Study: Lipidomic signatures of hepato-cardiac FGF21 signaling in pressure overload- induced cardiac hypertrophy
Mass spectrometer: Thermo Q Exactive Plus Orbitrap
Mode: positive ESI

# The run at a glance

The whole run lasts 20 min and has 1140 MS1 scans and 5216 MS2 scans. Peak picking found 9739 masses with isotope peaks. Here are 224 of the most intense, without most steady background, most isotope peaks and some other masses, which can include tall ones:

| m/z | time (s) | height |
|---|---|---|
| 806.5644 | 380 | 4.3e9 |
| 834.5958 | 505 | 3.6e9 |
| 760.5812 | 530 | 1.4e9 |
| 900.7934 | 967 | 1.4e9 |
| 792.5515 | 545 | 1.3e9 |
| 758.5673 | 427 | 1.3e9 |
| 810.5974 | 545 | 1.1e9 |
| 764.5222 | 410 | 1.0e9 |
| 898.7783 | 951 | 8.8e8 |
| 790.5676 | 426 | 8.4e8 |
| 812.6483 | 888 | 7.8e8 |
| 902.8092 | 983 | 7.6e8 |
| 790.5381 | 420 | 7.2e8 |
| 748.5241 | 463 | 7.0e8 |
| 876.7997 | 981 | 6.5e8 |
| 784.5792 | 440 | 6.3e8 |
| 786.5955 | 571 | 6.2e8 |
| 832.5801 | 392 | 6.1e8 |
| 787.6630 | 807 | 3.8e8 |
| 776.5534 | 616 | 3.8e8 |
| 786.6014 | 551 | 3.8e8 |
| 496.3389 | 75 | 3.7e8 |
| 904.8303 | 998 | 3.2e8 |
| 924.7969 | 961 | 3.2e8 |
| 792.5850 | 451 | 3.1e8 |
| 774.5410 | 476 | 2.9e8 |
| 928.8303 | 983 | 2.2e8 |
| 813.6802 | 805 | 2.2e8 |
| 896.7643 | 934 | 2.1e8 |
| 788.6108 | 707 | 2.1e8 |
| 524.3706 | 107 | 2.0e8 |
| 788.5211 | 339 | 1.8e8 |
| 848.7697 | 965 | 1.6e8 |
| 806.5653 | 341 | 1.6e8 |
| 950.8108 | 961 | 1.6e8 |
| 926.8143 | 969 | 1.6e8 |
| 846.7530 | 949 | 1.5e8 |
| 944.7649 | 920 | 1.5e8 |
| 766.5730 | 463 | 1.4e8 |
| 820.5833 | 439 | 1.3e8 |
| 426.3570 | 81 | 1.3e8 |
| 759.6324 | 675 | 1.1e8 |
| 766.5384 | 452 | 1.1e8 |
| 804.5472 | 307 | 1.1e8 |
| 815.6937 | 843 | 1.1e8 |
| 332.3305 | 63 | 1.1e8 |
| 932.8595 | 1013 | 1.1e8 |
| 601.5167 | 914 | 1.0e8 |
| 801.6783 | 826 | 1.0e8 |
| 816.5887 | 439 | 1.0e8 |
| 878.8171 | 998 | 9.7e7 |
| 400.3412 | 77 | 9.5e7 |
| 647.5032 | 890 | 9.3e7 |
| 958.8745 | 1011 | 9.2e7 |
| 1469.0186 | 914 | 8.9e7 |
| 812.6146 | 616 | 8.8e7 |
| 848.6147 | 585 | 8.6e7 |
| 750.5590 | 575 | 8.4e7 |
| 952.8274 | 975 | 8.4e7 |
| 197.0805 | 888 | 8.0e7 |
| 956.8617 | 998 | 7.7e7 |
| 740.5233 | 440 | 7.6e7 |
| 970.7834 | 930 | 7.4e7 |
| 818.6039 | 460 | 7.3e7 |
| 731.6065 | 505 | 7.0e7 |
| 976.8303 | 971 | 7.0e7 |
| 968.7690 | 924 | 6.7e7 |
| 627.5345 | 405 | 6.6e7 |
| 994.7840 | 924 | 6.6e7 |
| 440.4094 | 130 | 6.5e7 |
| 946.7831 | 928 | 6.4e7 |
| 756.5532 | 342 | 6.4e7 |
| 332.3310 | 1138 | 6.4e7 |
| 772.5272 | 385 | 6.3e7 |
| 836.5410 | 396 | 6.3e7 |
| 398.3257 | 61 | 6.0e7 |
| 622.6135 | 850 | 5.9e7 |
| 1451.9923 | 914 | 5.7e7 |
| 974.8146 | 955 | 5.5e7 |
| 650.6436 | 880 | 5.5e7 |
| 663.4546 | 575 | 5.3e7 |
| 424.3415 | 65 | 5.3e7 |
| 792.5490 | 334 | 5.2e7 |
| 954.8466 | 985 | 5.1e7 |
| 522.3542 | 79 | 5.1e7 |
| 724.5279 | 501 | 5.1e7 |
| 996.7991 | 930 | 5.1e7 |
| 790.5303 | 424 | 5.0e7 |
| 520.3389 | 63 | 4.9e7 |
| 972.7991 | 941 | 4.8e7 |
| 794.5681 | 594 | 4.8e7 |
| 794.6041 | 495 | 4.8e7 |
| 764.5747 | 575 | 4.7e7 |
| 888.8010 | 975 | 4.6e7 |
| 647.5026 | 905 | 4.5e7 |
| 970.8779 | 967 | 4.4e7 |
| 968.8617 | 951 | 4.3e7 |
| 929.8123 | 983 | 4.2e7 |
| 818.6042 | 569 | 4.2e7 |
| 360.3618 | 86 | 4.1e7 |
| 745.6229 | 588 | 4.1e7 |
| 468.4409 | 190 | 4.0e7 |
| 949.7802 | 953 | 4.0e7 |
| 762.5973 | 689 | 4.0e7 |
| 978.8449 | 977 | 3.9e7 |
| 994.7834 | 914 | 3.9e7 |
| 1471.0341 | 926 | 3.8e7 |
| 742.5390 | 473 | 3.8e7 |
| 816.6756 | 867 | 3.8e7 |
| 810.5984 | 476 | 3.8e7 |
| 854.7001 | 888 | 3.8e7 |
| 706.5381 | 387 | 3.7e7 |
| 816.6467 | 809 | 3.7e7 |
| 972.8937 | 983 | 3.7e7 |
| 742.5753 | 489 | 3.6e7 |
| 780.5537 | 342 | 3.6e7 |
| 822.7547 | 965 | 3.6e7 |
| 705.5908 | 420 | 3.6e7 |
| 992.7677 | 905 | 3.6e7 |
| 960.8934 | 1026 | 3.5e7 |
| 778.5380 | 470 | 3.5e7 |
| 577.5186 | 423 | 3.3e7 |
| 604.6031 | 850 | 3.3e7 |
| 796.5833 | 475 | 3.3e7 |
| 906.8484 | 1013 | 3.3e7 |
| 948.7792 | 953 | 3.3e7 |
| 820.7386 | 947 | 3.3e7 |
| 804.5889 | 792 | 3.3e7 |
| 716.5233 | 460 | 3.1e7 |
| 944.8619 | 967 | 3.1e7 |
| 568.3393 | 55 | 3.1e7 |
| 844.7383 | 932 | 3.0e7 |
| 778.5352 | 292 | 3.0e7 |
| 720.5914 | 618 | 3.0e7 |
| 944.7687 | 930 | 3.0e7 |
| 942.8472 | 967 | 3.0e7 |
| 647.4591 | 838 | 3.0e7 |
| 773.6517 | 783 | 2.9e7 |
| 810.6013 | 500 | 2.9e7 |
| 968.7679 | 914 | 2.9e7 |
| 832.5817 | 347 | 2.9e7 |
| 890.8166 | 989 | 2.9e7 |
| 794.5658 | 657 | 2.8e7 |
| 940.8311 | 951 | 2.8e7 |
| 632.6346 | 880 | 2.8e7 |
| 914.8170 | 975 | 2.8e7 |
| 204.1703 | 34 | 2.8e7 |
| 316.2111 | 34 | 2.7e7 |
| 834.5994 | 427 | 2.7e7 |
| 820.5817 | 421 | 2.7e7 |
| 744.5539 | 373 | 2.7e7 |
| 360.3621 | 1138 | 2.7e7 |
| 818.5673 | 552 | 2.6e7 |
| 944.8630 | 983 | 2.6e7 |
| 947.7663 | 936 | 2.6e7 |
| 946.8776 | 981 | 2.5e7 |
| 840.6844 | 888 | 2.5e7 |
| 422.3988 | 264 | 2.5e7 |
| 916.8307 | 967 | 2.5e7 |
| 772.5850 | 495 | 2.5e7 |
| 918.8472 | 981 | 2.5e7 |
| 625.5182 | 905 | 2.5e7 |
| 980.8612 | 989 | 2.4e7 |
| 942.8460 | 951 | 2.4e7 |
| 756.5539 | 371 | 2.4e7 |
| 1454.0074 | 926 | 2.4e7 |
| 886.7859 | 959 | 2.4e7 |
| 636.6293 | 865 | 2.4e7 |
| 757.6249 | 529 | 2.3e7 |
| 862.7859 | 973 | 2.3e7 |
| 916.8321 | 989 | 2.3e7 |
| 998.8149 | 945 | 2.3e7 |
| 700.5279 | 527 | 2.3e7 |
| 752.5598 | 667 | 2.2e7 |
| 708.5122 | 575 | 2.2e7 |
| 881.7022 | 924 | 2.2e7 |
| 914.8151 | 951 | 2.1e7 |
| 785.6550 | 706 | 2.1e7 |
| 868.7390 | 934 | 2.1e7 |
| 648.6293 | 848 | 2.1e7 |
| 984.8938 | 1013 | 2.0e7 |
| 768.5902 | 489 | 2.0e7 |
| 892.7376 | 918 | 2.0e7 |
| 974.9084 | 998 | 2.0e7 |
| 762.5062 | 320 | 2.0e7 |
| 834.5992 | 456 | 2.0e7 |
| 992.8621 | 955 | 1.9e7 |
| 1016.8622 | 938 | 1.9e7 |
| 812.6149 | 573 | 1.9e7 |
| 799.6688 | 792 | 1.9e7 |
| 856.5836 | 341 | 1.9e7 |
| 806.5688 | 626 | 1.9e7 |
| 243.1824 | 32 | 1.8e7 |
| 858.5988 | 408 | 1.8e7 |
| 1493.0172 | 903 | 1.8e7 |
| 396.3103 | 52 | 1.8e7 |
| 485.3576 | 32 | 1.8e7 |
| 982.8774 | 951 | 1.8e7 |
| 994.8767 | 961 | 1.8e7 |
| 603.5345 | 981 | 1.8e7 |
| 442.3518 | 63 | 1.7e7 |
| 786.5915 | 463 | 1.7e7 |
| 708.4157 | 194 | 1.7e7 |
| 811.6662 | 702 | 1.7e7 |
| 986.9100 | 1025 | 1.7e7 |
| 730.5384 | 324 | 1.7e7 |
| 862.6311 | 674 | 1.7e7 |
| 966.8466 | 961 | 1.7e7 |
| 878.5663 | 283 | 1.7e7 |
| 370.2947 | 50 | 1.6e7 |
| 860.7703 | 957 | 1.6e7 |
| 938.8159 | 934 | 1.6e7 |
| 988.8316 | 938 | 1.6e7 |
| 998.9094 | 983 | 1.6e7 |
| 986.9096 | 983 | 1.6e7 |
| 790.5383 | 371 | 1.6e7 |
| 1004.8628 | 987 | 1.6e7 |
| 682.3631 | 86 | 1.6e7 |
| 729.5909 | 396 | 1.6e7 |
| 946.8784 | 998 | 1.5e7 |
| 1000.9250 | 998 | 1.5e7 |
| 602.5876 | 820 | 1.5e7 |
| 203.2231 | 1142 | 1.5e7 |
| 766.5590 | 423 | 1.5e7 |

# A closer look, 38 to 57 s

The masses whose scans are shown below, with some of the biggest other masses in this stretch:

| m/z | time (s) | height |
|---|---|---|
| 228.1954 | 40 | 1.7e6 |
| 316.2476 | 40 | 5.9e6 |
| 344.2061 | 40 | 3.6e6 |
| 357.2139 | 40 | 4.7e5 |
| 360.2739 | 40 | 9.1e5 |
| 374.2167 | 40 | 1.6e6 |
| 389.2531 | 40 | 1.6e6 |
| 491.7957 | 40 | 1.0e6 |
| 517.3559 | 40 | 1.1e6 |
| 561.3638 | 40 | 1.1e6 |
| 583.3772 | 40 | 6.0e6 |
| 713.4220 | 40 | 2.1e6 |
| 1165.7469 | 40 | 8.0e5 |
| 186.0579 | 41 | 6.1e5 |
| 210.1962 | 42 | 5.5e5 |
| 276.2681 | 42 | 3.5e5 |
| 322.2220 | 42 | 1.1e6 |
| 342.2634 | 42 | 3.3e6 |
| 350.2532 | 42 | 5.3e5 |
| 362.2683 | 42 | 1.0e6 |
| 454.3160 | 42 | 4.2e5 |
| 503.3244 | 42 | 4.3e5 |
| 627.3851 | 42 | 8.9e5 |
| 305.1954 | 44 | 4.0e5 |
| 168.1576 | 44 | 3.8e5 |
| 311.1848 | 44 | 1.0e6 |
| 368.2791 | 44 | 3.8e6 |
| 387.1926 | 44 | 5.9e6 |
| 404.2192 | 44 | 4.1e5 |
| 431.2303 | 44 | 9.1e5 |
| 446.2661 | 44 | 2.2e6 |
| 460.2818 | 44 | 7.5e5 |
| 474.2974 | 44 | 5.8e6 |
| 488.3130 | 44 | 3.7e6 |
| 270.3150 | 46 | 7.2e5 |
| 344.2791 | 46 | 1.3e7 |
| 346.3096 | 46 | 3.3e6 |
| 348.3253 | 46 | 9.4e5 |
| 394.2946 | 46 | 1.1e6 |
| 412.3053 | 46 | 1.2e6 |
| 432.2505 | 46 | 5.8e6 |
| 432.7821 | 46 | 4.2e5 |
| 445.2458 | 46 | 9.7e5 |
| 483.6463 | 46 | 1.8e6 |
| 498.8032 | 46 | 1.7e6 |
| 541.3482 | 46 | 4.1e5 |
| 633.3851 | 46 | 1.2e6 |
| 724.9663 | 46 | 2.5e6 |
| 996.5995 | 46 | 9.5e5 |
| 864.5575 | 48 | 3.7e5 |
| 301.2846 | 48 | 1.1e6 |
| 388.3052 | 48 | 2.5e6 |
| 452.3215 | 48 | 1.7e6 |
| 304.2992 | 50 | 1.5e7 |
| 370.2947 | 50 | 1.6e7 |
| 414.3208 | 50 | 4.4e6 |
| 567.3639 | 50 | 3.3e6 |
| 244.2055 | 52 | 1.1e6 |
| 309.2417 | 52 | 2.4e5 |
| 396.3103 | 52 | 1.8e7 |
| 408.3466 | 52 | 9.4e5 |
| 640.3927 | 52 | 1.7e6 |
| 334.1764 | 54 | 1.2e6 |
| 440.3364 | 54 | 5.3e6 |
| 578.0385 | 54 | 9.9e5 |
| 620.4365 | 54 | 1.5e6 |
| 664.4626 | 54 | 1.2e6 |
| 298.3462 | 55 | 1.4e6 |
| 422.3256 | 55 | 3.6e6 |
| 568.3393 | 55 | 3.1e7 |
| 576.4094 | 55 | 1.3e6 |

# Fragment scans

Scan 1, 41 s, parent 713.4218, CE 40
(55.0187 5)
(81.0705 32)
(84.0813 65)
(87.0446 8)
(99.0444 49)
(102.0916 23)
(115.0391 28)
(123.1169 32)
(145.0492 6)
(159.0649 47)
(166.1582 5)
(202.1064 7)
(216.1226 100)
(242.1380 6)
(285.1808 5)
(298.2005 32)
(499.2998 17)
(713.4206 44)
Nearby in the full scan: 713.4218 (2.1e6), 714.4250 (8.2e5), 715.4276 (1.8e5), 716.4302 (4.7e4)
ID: Assigned ions: 216.1226 C10H18NO4+, 99.0444 C5H7O2+, 84.0813 C5H10N+. Tentative composition C36H61N2O12+. Confidence 0.67.

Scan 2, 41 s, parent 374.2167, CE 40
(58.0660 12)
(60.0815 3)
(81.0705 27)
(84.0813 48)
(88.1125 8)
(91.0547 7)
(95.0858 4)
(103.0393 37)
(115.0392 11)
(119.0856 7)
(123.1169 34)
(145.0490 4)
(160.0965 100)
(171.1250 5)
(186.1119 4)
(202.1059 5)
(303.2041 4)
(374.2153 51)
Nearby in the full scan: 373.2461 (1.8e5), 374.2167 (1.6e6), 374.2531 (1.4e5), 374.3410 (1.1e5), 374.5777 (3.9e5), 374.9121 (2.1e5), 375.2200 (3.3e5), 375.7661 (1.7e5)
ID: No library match. Formula candidates: C18H32NO7+ 0.82. Under C18H32NO7+: assigned ions: 160.0965 C7H14NO3+, 123.1169 C9H15+, 115.0392 C5H7O3+, 103.0393 C4H7O3+, 91.0547 C7H7+, 81.0705 C6H9+.

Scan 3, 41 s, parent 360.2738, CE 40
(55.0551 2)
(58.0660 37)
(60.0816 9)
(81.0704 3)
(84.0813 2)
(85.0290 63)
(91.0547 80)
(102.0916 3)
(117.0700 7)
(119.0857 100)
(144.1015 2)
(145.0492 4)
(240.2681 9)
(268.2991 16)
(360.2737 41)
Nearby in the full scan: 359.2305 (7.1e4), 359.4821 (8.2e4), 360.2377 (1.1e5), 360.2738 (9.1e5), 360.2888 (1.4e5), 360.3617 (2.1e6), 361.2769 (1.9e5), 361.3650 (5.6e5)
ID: Assigned ions: 240.2681 C16H34N+, 119.0857 C9H11+, 91.0547 C7H7+, 85.0290 C4H5O2+, 60.0816 C3H10N+, 58.0660 C3H8N+. Tentative composition C19H38NO5+. Confidence 0.66. The spectrum may be mixed.

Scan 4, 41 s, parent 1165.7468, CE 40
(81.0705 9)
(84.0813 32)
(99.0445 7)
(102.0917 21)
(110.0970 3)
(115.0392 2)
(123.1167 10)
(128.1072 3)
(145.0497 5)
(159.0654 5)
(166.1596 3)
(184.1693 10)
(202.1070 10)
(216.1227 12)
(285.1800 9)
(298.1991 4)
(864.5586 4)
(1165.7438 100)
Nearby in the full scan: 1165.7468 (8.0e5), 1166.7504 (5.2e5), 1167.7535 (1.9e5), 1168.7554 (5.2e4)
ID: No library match. Formula: undetermined. Fragments with one fitting formula: 166.1596 C11H20N+, 123.1167 C9H15+, 110.0970 C7H12N+, 84.0813 C5H10N+, 81.0705 C6H9+.

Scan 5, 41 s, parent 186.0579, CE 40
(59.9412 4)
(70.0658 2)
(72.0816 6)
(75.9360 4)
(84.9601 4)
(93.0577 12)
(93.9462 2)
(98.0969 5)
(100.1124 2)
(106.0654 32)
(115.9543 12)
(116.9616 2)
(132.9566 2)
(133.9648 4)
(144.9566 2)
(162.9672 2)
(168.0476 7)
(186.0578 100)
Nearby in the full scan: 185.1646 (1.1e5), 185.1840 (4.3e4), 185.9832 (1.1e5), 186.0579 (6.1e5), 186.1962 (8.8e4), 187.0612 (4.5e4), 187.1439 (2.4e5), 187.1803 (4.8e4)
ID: Tentative composition C8H12NO2S+. The call may need more than this one scan. Confidence 0.76.

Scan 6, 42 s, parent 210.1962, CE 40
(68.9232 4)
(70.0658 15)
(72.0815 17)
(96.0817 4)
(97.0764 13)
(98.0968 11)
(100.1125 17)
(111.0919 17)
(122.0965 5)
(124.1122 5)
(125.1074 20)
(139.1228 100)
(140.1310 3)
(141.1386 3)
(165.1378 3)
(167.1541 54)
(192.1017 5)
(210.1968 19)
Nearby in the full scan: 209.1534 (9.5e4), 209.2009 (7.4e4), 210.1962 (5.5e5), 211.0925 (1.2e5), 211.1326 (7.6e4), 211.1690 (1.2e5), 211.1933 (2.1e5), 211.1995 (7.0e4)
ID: Fragment formulas: 167.1541 C10H19N2+, 139.1228 C8H15N2+, 125.1074 C7H13N2+, 72.0815 C4H10N+. Likely formula C12H23N3 ([M+H]+, ion C12H24N3+). Confidence 0.84.

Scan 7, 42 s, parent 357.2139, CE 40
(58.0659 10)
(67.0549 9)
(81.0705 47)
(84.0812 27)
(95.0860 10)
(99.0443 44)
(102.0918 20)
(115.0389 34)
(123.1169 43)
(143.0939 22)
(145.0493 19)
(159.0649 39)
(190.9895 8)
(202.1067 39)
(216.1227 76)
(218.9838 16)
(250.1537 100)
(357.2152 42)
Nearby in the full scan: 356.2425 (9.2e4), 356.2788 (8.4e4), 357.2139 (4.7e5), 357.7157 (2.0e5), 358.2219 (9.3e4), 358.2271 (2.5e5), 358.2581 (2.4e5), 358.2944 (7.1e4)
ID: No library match. Formula: undetermined. Fragments with one fitting formula: 123.1169 C9H15+, 115.0389 C5H7O3+, 95.0860 C7H11+, 84.0812 C5H10N+, 81.0705 C6H9+.

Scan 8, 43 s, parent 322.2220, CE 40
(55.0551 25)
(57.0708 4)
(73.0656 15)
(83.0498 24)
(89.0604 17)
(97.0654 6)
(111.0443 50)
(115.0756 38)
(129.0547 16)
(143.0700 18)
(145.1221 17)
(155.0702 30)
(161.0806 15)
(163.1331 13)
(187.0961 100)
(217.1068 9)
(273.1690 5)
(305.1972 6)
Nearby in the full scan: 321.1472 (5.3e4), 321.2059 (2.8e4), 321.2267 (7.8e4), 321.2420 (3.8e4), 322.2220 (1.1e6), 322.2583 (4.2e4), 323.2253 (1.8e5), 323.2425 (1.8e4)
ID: Fragments: 155.0702 C8H11O3+, 115.0756 C6H11O2+, 111.0443 C6H7O2+, 55.0551 C4H7+. Ion formula C15H32NO6+; adduct and structure open. Confidence 1.00.

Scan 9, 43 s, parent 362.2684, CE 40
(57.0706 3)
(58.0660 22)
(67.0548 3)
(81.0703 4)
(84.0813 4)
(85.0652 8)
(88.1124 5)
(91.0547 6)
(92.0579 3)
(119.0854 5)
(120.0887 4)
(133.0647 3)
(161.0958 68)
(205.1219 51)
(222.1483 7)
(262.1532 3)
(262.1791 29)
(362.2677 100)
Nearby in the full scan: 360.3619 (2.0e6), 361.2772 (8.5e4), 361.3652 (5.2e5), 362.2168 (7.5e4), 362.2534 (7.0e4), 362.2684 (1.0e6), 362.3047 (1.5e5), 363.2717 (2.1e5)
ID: Tentative composition C22H36NO3+. Confidence 0.66.

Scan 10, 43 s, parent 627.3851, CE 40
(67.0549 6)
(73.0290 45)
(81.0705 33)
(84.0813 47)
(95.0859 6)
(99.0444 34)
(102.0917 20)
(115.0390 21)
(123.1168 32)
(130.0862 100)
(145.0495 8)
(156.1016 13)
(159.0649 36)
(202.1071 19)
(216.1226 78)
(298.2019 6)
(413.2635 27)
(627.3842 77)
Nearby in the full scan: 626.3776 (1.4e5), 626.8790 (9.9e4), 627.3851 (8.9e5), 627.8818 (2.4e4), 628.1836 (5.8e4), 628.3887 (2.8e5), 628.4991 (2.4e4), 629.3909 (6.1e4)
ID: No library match. Formula candidates: C32H55N2O10+ 0.56. Under C32H55N2O10+: assigned ions: 216.1226 C10H18NO4+, 130.0862 C6H12NO2+, 84.0813 C5H10N+, 73.0290 C3H5O2+.

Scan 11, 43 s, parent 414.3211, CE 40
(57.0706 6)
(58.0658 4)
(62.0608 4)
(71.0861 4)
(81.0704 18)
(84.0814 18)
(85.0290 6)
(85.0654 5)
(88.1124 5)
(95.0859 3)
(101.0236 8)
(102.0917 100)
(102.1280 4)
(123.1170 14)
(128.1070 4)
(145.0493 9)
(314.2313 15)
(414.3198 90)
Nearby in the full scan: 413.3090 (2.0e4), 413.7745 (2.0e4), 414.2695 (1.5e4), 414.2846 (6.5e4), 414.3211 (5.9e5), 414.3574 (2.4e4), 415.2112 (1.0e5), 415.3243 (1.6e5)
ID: Assigned ions: 145.0493 C6H9O4+, 123.1170 C9H15+, 102.0917 C5H12NO+, 101.0236 C4H5O3+, 84.0814 C5H10N+, 81.0704 C6H9+. Tentative composition C23H44NO5+. Confidence 0.50.

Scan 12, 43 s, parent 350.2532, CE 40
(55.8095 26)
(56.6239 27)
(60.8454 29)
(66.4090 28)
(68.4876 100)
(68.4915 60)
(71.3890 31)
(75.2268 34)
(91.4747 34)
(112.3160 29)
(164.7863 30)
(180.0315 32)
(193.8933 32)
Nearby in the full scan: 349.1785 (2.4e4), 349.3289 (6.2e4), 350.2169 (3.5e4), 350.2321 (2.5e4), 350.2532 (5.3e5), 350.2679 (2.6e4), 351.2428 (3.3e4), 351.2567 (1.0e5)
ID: Tentative composition C18H32N5O2+. This ion alone may not settle the call. Some main peaks are unassigned, so the spectrum may be mixed.

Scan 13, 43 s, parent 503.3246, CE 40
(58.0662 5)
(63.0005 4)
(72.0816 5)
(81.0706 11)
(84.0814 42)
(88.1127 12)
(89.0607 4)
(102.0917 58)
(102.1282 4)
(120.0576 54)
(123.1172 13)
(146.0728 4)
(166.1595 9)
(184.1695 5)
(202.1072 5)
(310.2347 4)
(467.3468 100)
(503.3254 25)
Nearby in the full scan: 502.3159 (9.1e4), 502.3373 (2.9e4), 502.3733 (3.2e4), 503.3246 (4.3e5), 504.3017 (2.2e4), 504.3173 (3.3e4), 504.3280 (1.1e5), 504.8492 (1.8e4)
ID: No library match. Formula: undetermined. Fragments with one fitting formula: 166.1595 C11H20N+, 123.1172 C9H15+, 88.1127 C5H14N+, 84.0814 C5H10N+, 81.0706 C6H9+.

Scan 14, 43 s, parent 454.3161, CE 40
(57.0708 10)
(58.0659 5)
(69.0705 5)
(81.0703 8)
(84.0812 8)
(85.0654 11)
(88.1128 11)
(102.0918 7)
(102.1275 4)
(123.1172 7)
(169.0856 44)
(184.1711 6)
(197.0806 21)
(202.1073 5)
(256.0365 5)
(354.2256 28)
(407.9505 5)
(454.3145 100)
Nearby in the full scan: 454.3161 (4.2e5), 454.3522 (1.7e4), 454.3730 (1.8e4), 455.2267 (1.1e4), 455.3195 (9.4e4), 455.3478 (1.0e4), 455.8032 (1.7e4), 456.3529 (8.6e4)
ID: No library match. Formula: undetermined. Fragments with one fitting formula: 88.1128 C5H14N+, 85.0654 C5H9O+, 84.0812 C5H10N+, 81.0703 C6H9+, 57.0708 C4H9+.

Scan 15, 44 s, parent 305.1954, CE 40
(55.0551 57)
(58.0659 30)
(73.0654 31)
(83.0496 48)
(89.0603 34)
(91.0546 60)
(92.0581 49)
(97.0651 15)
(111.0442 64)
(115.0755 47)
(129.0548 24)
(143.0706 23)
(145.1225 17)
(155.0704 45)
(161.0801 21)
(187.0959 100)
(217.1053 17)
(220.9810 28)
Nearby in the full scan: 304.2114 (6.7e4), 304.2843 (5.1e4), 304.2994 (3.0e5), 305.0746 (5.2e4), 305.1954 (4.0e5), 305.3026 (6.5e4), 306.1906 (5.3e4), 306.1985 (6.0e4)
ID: Fragments: 111.0442 C6H7O2+, 91.0546 C7H7+. Likely formula C15H28O6 ([M+H]+, ion C15H29O6+). Confidence 0.92.

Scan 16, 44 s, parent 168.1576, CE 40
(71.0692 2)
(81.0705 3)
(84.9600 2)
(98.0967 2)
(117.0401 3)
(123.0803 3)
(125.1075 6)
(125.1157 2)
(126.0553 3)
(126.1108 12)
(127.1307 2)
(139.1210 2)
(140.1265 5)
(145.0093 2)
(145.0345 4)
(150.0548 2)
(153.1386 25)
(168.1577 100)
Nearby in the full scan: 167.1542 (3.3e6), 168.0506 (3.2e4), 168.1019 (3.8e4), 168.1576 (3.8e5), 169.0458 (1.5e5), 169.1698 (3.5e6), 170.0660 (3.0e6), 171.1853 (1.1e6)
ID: Ion formula C10H19N2+; adduct and structure open. The selected precursor is its M+1 isotope peak. Confidence 0.90.

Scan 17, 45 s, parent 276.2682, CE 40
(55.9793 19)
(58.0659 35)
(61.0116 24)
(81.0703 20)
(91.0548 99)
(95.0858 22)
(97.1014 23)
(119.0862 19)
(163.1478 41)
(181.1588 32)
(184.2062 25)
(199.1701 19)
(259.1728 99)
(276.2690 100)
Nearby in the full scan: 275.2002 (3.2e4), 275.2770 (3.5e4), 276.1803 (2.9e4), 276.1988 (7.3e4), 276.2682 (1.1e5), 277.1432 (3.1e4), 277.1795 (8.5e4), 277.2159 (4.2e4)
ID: Peaks explained: 163.1478 C12H19+, 91.0548 C7H7+, 58.0659 C3H8N+. Tentative composition C19H34N+. Confidence 0.51. The spectrum may be mixed.

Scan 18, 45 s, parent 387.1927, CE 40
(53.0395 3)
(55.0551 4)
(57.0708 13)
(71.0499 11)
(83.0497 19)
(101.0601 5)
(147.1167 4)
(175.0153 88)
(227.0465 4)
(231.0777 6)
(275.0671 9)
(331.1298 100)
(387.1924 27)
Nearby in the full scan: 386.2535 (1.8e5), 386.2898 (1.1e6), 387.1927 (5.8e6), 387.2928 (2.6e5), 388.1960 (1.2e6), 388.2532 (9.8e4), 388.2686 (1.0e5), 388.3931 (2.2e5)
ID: Peaks explained: 331.1298 C17H19N2O5+, 275.0671 C13H11N2O5+, 231.0777 C12H11N2O3+, 83.0497 C5H7O+, 71.0499 C4H7O+, 57.0708 C4H9+. Tentative composition C21H27N2O5+. Confidence 0.75.

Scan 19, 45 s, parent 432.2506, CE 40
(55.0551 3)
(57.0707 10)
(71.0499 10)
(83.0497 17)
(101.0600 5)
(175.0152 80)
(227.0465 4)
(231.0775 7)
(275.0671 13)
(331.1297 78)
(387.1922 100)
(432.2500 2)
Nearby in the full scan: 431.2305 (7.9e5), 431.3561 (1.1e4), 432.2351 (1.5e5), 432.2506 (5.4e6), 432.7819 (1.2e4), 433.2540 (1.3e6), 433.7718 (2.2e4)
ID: Likely the lipid CAR 16:3 (C23H39NO4, [M+K]+). This ion alone may not settle the call. Confidence 0.77.

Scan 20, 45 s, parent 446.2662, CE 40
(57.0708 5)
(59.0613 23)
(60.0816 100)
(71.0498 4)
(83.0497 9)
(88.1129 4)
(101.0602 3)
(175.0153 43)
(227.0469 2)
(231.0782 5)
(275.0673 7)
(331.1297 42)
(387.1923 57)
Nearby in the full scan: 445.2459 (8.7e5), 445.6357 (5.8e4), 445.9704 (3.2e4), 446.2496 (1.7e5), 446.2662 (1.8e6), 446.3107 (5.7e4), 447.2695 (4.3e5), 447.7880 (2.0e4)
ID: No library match. Formula: undetermined. Fragments with one fitting formula: 83.0497 C5H7O+, 60.0816 C3H10N+, 59.0613 C2H7N2+, 57.0708 C4H9+.

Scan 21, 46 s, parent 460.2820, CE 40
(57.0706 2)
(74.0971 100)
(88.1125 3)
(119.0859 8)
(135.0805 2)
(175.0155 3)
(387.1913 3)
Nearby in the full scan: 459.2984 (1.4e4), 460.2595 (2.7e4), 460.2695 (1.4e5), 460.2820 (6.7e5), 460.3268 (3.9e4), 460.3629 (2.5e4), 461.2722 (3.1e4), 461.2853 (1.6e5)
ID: Tentatively the lipid CAR 18:3 (C25H43NO4, [M+K]+). This ion alone may not settle the call. Confidence 0.65.

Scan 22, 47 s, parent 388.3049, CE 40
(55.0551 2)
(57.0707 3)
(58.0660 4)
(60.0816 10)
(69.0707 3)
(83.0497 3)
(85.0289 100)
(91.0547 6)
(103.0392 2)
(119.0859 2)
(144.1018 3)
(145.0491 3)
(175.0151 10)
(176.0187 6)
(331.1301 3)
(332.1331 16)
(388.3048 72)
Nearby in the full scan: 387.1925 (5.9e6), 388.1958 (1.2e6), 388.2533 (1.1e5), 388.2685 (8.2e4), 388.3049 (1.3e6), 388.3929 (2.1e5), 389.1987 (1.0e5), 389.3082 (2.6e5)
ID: Peaks explained: 91.0547 C7H7+, 85.0289 C4H5O2+, 60.0816 C3H10N+. Likely the lipid CAR 14:0;O (C21H41NO5, [M+H]+). Confidence 0.70. The spectrum may be mixed.

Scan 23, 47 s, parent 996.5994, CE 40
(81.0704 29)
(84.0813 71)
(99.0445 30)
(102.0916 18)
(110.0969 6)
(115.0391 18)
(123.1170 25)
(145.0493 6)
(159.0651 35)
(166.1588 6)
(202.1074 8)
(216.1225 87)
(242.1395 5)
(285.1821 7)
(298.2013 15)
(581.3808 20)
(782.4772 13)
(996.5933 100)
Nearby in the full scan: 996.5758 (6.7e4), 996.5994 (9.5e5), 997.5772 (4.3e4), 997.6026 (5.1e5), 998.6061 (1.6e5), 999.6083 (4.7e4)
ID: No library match. Formula: undetermined. Fragments with one fitting formula: 166.1588 C11H20N+, 123.1170 C9H15+, 115.0391 C5H7O3+, 84.0813 C5H10N+, 81.0704 C6H9+.

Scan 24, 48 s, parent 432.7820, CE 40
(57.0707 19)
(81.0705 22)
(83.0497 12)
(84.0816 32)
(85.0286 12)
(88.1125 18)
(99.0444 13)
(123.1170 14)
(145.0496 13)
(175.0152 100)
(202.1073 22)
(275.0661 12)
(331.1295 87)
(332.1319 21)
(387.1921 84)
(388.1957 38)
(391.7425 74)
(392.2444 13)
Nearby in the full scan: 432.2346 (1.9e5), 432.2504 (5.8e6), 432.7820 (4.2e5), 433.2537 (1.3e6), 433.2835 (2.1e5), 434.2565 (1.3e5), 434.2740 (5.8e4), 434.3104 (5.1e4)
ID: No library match. Formula: undetermined. Fragments with one fitting formula: 123.1170 C9H15+, 88.1125 C5H14N+, 84.0816 C5H10N+, 81.0705 C6H9+, 57.0707 C4H9+. The spectrum may be mixed.

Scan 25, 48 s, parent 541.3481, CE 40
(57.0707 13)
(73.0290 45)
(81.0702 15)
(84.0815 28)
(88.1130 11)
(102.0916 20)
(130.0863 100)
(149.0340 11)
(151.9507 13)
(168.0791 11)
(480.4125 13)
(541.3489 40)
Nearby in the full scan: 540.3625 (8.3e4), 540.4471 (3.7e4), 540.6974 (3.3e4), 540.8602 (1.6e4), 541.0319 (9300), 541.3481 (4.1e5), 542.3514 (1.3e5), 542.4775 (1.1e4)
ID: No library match. Formula candidates: C28H49N2O8+ 0.44. Fragments with one fitting formula: 88.1130 C5H14N+, 84.0815 C5H10N+, 81.0702 C6H9+, 73.0290 C3H5O2+, 57.0707 C4H9+.

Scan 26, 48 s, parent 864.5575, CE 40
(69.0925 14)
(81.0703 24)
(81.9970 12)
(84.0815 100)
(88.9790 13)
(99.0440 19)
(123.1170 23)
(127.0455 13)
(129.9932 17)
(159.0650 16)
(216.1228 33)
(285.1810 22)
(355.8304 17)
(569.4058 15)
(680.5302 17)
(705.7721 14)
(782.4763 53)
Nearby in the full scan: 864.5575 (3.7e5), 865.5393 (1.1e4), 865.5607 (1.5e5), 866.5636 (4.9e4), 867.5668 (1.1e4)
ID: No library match. Formula: undetermined. Fragments with one fitting formula: 123.1170 C9H15+, 84.0815 C5H10N+, 81.0703 C6H9+.

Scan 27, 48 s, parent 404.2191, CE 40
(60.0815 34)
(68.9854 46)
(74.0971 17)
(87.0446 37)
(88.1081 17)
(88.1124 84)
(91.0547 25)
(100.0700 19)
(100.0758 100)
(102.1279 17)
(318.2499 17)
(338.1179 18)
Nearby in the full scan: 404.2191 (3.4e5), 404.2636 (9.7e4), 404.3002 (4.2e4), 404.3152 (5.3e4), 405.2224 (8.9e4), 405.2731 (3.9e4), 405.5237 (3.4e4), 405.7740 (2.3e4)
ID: Tentative composition C21H30N3O5+. This ion alone may not settle the call. Confidence 0.66.

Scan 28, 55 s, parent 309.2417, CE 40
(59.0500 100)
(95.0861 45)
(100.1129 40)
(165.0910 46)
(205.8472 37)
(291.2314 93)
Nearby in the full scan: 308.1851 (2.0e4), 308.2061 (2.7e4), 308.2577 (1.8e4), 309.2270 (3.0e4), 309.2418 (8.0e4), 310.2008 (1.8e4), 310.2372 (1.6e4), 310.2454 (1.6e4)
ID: Fragment formulas: 291.2314 C19H31O2+, 165.0910 C10H13O2+, 95.0861 C7H11+, 59.0500 C3H7O+. Tentative composition C19H33O3+. Confidence 0.71. The spectrum may be mixed.

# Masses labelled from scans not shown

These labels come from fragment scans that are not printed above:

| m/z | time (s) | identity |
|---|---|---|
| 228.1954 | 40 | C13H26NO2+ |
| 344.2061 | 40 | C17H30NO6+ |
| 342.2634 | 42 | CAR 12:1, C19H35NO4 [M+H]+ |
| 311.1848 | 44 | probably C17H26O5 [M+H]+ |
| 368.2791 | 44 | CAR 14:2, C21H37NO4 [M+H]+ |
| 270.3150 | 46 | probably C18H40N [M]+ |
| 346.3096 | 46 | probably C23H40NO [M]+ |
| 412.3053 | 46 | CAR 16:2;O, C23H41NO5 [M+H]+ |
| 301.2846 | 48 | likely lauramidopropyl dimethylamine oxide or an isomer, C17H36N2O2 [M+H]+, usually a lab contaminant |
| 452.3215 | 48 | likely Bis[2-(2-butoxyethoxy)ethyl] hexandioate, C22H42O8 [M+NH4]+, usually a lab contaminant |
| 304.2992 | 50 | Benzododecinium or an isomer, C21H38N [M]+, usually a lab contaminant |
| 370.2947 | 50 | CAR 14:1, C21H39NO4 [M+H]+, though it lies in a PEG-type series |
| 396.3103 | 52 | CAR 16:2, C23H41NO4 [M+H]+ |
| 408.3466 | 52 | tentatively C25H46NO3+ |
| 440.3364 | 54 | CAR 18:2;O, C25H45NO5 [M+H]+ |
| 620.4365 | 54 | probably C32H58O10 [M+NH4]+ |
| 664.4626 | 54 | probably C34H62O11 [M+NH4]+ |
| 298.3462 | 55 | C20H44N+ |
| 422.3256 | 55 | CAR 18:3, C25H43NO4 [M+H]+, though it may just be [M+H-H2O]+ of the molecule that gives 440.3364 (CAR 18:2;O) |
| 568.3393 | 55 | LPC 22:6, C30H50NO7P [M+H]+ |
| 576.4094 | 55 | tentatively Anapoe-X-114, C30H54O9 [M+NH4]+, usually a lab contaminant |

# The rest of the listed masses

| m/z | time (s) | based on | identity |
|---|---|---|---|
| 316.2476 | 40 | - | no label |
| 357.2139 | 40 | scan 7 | no label |
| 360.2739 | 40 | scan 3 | tentatively C19H38NO5+ (the spectrum may be mixed) |
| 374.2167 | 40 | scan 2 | no label |
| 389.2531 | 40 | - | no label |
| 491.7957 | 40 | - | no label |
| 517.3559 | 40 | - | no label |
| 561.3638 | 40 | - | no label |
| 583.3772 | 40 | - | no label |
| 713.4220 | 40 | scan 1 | tentatively C36H61N2O12+ |
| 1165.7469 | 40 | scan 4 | no label |
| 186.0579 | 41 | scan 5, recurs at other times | tentatively C8H12NO2S+ (perhaps background, or a peak's tail) |
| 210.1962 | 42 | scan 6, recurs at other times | probably C12H23N3 [M+H]+ (perhaps background, or a peak's tail) |
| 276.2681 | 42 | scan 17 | tentatively C19H34N+ (the spectrum may be mixed) |
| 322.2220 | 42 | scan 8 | C15H32NO6+ |
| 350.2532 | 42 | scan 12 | tentatively C18H32N5O2+ (the spectrum may be mixed) |
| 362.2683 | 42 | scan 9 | tentatively C22H36NO3+ |
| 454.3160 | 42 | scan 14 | no label |
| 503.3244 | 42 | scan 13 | no label |
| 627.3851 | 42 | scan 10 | no label |
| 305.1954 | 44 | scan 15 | probably C15H28O6 [M+H]+ |
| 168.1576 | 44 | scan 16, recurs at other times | perhaps an isotope peak of C10H19N2+ (perhaps background, or a peak's tail) |
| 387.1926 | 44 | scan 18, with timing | C21H27N2O5+, probably an in-source fragment of the molecule that gives 432.2505 (likely CAR 16:3) |
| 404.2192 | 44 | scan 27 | tentatively C21H30N3O5+ |
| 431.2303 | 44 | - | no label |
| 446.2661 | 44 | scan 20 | no label |
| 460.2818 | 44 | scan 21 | tentatively CAR 18:3, C25H43NO4 [M+K]+ |
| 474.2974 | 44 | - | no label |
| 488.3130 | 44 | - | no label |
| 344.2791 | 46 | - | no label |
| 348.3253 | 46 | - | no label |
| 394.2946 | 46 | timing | probably [M+H]+ of the molecule that gives 432.2505 (likely CAR 16:3) |
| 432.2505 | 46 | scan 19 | likely CAR 16:3, C23H39NO4 [M+K]+ |
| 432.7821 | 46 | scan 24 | no label |
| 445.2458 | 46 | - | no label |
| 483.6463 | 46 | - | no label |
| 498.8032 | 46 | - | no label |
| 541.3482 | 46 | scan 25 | no label |
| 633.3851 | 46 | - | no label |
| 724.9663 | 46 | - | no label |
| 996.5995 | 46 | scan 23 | no label |
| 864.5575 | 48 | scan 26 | no label |
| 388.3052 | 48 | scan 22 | likely CAR 14:0;O, C21H41NO5 [M+H]+ (the spectrum may be mixed) |
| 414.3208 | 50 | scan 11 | tentatively C23H44NO5+, in a PEG-type series, so probably a contaminant |
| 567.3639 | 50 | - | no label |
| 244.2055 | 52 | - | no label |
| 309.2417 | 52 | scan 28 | tentatively C19H33O3+ (the spectrum may be mixed) |
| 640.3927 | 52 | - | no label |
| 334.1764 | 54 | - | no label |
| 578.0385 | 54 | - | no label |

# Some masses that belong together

- At 46 s, 3 masses probably come from one molecule, likely CAR 16:3 (C23H39NO4): 432.2505 [M+K]+, 394.2946 [M+H]+ and 387.1926 fragment.